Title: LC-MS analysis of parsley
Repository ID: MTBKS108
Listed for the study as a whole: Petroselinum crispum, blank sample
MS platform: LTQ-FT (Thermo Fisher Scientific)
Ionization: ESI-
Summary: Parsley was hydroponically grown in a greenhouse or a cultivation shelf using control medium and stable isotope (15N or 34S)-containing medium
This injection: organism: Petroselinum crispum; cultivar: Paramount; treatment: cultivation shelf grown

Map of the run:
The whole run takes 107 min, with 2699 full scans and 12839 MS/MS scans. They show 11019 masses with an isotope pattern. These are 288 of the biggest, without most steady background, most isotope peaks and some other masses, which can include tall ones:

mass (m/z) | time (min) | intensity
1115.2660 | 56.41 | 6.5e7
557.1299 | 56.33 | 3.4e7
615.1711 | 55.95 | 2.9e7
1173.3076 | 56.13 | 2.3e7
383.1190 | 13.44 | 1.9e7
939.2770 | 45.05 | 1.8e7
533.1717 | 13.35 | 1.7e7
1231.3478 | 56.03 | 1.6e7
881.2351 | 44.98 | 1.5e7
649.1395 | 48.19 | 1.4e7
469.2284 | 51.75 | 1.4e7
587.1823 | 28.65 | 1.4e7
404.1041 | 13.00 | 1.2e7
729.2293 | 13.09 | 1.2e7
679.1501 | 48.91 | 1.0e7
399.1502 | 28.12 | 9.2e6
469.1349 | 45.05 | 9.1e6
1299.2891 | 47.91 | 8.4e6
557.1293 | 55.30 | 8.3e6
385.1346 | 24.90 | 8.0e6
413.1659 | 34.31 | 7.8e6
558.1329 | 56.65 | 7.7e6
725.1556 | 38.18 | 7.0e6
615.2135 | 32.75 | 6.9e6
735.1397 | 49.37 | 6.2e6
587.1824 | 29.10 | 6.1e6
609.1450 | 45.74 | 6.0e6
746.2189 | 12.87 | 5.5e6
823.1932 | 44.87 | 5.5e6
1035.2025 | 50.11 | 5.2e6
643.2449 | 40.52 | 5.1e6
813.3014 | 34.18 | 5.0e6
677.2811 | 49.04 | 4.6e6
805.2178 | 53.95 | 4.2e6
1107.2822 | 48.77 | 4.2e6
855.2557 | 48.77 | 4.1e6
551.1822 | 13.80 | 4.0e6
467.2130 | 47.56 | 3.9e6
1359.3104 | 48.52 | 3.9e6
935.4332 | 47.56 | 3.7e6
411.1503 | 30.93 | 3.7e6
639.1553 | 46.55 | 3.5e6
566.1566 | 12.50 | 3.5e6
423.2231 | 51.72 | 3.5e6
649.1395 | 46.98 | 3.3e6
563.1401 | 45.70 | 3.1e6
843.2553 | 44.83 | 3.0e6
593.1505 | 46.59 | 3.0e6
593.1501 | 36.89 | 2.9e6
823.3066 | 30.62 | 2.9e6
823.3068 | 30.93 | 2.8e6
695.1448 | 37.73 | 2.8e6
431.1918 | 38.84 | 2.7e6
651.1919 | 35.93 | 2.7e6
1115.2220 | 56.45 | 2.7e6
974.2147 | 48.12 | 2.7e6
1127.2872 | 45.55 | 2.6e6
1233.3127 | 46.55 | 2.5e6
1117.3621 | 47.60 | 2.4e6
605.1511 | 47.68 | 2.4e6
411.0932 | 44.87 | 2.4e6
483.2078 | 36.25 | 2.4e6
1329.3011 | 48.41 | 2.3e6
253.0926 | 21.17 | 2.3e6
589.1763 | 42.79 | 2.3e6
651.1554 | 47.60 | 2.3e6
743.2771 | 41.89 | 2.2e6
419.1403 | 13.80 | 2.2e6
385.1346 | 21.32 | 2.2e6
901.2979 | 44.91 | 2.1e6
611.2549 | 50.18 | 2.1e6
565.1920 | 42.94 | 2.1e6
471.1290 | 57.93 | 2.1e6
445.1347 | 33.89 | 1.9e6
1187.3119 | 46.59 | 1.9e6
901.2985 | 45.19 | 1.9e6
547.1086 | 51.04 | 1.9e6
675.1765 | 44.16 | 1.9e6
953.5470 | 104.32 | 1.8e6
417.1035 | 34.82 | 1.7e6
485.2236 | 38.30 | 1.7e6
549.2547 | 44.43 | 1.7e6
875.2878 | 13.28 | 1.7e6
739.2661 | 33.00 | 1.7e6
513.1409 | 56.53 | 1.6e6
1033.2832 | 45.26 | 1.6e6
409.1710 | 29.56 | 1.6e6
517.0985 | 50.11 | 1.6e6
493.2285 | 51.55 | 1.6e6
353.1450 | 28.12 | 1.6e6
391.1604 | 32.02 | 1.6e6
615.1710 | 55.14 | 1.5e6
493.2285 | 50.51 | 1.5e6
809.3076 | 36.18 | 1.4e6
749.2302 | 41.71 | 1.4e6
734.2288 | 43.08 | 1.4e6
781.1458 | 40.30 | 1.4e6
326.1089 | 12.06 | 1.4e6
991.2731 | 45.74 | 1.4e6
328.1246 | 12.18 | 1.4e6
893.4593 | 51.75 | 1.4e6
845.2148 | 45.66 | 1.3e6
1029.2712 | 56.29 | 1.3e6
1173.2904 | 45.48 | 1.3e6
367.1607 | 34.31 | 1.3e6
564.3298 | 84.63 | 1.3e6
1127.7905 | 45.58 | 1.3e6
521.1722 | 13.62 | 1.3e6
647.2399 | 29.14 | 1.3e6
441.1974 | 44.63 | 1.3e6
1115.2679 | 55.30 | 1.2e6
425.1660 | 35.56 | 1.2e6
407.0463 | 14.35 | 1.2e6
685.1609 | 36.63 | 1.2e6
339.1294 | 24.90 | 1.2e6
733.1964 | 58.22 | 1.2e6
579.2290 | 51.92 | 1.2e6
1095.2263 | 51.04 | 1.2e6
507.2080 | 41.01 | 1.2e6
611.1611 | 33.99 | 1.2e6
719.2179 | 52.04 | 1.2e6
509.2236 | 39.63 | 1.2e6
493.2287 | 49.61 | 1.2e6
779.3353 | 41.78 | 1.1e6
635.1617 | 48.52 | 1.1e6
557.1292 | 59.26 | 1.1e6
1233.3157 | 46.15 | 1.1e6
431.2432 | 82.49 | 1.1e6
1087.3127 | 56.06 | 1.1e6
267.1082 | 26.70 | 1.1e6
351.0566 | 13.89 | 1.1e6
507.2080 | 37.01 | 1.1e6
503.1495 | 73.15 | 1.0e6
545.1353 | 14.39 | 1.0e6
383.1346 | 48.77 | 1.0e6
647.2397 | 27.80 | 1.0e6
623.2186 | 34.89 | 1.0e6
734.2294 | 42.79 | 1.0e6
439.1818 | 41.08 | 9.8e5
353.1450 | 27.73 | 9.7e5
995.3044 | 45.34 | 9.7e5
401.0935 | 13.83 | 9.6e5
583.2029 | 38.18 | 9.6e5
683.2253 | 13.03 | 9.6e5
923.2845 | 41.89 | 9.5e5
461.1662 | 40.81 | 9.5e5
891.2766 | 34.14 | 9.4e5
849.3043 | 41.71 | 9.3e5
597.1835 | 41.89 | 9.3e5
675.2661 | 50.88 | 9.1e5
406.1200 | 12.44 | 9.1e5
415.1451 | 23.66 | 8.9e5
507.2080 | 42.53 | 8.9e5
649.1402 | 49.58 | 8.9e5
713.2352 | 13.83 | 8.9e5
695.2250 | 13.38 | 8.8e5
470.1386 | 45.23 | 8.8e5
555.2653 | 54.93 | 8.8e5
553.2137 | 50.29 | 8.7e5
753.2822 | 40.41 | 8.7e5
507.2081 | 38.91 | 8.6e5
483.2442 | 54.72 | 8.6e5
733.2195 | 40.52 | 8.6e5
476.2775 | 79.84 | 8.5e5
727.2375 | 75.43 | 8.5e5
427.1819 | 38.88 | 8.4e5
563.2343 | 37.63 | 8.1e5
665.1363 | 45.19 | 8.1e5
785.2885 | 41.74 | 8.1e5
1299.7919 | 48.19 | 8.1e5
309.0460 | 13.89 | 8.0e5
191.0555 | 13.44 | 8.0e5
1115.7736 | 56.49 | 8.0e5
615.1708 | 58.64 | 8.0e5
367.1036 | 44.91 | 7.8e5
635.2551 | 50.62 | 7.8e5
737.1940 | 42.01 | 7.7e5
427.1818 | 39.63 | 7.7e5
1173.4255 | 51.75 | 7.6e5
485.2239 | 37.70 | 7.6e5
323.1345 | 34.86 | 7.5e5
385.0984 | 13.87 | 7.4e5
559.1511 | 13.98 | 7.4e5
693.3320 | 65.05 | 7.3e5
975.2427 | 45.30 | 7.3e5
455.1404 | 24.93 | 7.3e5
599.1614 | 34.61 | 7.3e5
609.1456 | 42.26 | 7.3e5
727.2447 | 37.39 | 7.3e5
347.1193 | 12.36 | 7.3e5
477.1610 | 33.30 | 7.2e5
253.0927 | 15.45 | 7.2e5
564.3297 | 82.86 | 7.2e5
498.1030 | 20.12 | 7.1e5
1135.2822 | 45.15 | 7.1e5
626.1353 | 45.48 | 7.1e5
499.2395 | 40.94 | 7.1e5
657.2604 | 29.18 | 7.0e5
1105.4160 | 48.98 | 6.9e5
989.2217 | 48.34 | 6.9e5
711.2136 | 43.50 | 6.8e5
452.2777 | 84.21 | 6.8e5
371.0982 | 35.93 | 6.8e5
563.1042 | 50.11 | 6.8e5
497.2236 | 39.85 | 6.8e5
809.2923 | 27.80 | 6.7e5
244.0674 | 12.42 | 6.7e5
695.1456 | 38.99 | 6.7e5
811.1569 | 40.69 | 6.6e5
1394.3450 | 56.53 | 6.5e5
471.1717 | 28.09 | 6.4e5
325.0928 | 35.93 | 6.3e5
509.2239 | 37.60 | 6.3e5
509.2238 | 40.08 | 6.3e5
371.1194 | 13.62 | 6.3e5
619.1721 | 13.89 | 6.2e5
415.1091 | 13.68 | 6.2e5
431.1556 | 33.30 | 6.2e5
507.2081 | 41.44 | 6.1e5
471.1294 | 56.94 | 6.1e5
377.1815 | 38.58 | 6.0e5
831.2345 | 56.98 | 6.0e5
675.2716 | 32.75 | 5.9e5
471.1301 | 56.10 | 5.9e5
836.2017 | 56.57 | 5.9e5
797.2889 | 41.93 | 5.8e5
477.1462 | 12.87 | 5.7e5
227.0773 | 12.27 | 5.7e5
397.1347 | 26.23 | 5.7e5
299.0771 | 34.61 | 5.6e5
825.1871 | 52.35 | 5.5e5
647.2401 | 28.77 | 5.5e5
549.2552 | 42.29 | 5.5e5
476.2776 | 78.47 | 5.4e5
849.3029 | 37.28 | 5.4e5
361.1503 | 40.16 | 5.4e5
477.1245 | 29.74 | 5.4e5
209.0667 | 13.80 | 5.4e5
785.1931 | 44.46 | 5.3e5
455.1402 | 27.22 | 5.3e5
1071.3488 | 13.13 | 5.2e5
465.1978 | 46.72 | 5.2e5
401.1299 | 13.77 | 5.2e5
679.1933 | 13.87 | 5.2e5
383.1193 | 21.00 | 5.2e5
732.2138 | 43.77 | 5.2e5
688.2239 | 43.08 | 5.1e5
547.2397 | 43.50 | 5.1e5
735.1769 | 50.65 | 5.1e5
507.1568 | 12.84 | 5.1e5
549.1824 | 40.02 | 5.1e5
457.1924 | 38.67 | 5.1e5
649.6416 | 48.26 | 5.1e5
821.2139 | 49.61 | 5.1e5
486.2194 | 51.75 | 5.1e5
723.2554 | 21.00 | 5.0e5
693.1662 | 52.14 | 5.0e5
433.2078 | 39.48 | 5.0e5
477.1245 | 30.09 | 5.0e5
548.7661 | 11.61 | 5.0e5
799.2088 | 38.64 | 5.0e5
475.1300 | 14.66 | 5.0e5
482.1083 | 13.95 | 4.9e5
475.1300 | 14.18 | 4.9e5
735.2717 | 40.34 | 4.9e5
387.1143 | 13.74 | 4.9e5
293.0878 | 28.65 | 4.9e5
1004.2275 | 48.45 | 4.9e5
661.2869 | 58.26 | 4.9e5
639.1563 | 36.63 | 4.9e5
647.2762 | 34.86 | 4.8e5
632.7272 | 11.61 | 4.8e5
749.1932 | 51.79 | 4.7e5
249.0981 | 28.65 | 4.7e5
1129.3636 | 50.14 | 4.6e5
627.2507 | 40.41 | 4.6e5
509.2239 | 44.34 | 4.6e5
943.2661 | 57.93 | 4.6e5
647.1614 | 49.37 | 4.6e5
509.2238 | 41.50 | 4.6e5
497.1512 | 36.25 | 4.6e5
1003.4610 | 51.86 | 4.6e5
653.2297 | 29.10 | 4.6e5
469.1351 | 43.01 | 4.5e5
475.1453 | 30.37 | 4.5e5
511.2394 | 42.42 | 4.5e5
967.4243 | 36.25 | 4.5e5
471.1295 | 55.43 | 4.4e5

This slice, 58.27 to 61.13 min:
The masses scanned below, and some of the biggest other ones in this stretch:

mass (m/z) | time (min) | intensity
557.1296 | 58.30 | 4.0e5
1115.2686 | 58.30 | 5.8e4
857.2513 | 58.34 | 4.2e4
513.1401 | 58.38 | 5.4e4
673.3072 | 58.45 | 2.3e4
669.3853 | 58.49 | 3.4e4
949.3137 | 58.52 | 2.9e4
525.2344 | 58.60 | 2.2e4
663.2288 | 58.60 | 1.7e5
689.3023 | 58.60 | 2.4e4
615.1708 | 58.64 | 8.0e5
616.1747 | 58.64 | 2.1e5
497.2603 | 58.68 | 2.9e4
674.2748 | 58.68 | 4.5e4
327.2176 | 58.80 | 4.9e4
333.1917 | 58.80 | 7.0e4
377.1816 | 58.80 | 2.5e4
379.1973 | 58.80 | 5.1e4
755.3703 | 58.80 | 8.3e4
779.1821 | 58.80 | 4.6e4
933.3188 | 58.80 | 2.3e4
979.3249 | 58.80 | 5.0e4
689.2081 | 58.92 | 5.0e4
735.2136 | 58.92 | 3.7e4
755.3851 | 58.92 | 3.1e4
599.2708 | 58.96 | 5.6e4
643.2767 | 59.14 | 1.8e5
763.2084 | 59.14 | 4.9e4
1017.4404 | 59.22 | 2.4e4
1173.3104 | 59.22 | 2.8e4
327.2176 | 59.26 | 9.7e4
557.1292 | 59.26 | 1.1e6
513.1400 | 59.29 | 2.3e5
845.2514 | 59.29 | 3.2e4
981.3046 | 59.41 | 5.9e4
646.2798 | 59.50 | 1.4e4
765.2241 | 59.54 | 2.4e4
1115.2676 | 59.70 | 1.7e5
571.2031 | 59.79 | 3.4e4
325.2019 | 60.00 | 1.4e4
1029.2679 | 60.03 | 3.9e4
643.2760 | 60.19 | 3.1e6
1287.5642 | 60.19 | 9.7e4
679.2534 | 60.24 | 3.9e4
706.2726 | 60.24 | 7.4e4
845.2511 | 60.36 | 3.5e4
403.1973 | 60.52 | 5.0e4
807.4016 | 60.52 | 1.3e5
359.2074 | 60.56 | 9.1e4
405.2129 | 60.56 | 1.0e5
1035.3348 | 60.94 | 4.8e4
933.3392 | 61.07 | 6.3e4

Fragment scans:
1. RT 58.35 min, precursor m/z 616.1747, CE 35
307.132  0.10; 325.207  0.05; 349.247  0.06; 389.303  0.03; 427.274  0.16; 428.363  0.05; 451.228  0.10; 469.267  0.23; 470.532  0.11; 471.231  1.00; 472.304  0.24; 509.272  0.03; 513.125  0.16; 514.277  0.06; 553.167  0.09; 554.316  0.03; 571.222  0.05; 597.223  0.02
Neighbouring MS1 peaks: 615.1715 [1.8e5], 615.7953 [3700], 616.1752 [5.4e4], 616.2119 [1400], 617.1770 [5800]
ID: Tentative composition C30H31O14-. What was isolated is the M+1 isotope of that ion.

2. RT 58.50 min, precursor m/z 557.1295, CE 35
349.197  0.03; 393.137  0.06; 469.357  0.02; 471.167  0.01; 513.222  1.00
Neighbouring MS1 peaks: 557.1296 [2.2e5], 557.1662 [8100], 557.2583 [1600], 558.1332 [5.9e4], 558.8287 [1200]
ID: Tentative composition C27H25O13-. This scan alone may not settle the call. Some main peaks are unassigned, so the spectrum may be mixed.

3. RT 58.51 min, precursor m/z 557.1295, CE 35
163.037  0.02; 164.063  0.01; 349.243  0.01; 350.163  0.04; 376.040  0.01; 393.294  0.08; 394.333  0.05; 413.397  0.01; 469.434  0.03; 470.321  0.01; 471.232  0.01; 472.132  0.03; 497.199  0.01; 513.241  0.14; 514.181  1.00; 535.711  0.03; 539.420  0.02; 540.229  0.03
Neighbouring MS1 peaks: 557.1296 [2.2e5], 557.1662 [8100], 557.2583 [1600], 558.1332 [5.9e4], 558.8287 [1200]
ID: Tentative composition C27H25O13-. This scan alone may not settle the call. Some main peaks are unassigned, so the spectrum may be mixed.

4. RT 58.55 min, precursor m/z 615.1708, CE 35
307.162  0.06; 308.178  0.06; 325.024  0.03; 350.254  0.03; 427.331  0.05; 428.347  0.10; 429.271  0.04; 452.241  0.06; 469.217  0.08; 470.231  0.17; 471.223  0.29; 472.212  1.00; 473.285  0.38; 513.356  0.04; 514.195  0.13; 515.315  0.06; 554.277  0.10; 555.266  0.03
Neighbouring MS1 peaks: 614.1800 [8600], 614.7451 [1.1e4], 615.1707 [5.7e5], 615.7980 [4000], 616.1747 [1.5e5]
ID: Ion formula C30H31O14-; adduct and structure open. This scan alone may not settle the call. Some main peaks are unassigned, so the spectrum may be mixed.

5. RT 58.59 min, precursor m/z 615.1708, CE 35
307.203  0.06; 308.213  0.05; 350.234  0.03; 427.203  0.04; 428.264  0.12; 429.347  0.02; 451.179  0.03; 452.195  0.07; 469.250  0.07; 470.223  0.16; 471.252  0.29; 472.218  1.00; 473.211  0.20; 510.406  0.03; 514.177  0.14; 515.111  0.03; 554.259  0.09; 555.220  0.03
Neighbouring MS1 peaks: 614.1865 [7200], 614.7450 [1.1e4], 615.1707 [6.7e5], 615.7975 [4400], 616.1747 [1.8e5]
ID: Ion formula C30H31O14-; adduct and structure open. This scan alone may not settle the call. Some main peaks are unassigned, so the spectrum may be mixed.

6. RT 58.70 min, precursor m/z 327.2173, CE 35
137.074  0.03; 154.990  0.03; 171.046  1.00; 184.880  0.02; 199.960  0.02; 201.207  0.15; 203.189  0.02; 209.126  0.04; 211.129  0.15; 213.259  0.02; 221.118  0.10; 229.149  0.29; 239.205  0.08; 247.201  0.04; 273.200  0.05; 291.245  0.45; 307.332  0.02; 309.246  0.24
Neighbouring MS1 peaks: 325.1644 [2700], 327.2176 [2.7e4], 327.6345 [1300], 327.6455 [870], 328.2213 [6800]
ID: Tentative composition C18H31O5-. The call may need more than this one scan. Some main peaks are unassigned, so the spectrum may be mixed.

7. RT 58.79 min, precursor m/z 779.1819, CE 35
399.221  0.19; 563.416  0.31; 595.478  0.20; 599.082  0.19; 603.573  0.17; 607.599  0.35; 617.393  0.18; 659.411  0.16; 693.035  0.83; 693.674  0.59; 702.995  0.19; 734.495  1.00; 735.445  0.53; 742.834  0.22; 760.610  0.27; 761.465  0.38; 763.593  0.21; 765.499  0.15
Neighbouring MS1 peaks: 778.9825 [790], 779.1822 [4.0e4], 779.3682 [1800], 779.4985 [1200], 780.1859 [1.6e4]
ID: Tentative composition C38H35O18-. Some main peaks are unassigned, so the spectrum may be mixed.

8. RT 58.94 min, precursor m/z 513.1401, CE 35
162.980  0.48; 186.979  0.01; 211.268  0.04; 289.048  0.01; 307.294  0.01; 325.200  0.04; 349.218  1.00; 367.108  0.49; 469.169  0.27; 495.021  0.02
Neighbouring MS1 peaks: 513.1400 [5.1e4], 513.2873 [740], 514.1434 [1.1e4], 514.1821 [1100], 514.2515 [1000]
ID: Ion formula C26H25O11-; adduct and structure open. This scan alone may not settle the call. Some main peaks are unassigned, so the spectrum may be mixed.

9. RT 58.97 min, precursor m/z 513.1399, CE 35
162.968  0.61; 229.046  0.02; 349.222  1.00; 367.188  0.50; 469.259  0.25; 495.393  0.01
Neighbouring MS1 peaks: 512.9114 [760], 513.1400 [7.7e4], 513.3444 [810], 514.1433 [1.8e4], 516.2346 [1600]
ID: Ion formula C26H25O11-; adduct and structure open. This scan alone may not settle the call. Some main peaks are unassigned, so the spectrum may be mixed.

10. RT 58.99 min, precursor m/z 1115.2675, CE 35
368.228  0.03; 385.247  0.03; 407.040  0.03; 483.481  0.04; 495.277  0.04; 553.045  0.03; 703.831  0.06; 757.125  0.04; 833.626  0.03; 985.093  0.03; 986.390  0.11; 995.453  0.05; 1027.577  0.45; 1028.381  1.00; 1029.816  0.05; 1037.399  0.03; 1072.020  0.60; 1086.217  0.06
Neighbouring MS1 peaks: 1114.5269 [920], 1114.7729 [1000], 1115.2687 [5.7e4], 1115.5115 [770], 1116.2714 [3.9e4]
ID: Tentative composition C54H51O26-. Some main peaks are unassigned, so the spectrum may be mixed.

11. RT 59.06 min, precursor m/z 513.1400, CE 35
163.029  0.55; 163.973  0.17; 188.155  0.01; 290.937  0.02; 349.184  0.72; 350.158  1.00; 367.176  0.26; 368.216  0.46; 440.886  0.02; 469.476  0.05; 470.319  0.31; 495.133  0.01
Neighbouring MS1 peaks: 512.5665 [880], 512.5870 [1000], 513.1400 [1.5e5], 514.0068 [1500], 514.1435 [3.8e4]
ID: Ion formula C26H25O11-; adduct and structure open. This scan alone may not settle the call. Some main peaks are unassigned, so the spectrum may be mixed.

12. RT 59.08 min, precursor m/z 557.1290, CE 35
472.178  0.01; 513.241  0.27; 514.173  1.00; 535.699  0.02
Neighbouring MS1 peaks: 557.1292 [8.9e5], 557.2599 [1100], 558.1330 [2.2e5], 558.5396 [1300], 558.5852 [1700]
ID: Tentative composition C27H25O13-. This scan alone may not settle the call. Some main peaks are unassigned, so the spectrum may be mixed.

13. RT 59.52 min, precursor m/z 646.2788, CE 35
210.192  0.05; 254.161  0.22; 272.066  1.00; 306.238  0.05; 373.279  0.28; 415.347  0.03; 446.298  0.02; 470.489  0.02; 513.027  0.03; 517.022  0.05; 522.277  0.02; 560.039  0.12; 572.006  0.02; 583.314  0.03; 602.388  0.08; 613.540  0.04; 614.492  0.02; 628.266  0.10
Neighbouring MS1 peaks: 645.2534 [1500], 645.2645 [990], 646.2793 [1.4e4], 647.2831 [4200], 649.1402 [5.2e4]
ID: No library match. Tentative formulas, best first: C33H45NO10P-, score 0.68. Top candidate: [M-H]- of C33H46NO10P. Assuming C33H45NO10P-: peaks explained: 628.266 C33H43NO9P-, 254.161 C10H24NO6-.

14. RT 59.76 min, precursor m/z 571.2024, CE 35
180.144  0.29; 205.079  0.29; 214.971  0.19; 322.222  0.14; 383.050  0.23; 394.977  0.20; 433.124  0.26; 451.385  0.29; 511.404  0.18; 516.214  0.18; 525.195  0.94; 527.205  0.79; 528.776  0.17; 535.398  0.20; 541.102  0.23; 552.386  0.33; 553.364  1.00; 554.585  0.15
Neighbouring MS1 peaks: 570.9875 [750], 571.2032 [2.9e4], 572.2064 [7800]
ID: Tentative composition C26H35O14-. Some main peaks are unassigned, so the spectrum may be mixed.

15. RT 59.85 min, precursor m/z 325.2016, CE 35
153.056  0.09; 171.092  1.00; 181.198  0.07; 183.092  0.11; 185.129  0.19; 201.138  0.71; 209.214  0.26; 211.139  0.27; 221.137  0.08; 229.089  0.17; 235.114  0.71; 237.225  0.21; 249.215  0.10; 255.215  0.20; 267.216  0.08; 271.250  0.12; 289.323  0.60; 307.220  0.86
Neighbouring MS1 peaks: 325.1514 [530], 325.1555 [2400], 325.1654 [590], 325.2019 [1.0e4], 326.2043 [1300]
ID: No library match. No formula scored well.

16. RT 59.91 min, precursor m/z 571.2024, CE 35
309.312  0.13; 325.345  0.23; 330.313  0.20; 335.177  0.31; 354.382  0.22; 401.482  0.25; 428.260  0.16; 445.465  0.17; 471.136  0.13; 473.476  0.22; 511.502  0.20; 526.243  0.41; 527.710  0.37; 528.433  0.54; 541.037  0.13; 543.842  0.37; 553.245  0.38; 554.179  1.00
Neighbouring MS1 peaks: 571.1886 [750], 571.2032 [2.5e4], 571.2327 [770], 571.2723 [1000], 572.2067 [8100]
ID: Tentative composition C26H35O14-. This scan alone may not settle the call. Some main peaks are unassigned, so the spectrum may be mixed.

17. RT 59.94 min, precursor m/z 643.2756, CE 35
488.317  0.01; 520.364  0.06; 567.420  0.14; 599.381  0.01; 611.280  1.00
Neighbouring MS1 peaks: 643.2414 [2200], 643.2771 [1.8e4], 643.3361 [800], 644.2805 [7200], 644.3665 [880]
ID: Tentative composition C34H43O12-. This scan alone may not settle the call. Some main peaks are unassigned, so the spectrum may be mixed.

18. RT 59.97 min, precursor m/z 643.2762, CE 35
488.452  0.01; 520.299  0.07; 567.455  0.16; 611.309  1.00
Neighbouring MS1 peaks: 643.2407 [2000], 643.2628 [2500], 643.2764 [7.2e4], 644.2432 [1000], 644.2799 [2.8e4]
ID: Tentative composition C34H43O12-. This scan alone may not settle the call. Some main peaks are unassigned, so the spectrum may be mixed.

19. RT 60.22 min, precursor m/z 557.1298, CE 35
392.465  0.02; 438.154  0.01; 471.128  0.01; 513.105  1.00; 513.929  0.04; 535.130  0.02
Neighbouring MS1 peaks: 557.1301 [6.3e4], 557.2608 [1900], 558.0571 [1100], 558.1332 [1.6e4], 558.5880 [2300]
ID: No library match. Tentative formulas, best first: C27H25O13-, score 0.76. Top candidate: [M-H]- of C27H26O13.

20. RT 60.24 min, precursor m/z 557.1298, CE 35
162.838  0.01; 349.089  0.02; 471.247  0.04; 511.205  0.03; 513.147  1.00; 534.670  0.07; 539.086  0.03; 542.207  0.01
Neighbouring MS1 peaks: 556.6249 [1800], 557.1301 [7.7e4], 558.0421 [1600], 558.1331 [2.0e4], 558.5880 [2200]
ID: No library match. Tentative formulas, best first: C20H30O16P-, score 0.13.

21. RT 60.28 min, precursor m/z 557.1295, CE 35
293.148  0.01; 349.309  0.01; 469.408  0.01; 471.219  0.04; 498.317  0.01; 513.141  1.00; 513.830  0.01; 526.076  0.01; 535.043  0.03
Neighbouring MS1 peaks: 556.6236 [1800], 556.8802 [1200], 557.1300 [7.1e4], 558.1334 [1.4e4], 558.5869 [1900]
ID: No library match. Tentative formulas, best first: C27H25O13-, score 0.79. Top candidate: [M-H]- of C27H26O13. Neutral losses: CO2 to 513.141.

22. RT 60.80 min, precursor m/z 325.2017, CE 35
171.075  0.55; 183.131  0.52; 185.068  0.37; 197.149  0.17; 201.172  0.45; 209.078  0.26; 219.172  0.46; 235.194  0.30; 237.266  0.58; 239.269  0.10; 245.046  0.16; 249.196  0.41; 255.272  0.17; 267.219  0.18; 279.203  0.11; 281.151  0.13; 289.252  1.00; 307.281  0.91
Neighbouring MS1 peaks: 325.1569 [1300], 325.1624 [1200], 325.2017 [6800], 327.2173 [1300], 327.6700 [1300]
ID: Tentative composition C18H29O5-. Some main peaks are unassigned, so the spectrum may be mixed.

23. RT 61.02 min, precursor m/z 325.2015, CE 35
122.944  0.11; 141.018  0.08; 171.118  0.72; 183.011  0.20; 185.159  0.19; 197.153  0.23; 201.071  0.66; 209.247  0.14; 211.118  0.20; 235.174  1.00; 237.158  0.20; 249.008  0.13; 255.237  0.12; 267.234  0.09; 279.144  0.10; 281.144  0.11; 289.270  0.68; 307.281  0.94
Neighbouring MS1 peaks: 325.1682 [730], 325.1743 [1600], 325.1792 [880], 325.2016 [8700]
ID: Tentative composition C18H29O5-. Some main peaks are unassigned, so the spectrum may be mixed.

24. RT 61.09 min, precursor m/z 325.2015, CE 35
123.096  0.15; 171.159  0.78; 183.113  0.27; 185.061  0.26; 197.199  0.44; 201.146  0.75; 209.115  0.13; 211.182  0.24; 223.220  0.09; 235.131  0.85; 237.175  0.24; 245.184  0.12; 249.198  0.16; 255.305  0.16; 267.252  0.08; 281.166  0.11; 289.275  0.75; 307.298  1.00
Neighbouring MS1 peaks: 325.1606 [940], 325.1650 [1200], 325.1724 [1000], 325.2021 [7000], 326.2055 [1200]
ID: Tentative composition C18H29O5-. Some main peaks are unassigned, so the spectrum may be mixed.

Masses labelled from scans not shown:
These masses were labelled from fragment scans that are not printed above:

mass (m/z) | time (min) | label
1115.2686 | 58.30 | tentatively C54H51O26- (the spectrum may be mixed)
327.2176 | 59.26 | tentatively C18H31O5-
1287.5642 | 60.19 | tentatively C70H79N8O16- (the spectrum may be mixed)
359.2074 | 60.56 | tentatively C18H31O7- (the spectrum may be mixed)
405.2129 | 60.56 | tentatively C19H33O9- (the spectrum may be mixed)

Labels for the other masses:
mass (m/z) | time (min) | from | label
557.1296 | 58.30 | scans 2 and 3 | tentatively C27H25O13- (the spectrum may be mixed)
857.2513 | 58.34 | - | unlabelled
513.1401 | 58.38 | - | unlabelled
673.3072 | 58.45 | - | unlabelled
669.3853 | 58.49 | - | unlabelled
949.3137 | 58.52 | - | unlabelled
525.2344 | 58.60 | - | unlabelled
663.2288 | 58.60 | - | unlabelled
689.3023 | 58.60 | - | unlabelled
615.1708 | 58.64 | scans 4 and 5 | probably C30H31O14- (the spectrum may be mixed)
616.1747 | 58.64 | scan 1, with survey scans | probably an isotope peak of 615.1708
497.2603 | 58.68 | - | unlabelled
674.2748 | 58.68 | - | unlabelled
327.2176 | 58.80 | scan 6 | tentatively C18H31O5- (the spectrum may be mixed)
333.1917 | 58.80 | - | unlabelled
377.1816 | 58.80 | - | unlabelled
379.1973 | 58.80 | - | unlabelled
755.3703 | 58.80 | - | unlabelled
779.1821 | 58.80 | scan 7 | tentatively C38H35O18- (the spectrum may be mixed)
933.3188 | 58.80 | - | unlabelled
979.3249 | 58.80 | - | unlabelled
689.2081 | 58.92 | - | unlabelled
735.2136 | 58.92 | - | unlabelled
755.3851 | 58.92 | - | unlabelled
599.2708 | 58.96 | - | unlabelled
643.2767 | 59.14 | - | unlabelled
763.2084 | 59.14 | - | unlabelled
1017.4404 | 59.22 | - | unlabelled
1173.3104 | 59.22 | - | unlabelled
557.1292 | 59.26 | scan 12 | tentatively C27H25O13- (the spectrum may be mixed)
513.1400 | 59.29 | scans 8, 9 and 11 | probably C26H25O11- (the spectrum may be mixed)
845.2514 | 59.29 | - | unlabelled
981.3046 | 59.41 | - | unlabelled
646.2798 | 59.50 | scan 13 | unlabelled
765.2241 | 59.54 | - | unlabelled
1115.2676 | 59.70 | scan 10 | tentatively C54H51O26- (the spectrum may be mixed)
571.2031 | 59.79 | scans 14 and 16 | tentatively C26H35O14- (the spectrum may be mixed)
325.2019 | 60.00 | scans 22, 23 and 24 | tentatively C18H29O5- (the spectrum may be mixed)
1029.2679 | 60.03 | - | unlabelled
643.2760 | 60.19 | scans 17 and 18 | tentatively C34H43O12- (the spectrum may be mixed), which with 679.2534 and 706.2726 fits [M-H]- of C34H44O12
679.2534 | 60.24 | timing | probably [M+Cl]- of the molecule that gives 643.2760 (tentatively C34H44O12)
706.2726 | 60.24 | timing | probably [M+NO3]- of the molecule that gives 643.2760 (tentatively C34H44O12)
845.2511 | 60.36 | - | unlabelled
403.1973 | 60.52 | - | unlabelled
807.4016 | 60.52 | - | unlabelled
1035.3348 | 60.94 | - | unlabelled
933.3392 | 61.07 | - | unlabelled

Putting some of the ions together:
- At 60.19 min, 3 masses probably come from one molecule, C34H44O12: 643.2760 [M-H]-, 679.2534 [M+Cl]- and 706.2726 [M+NO3]-.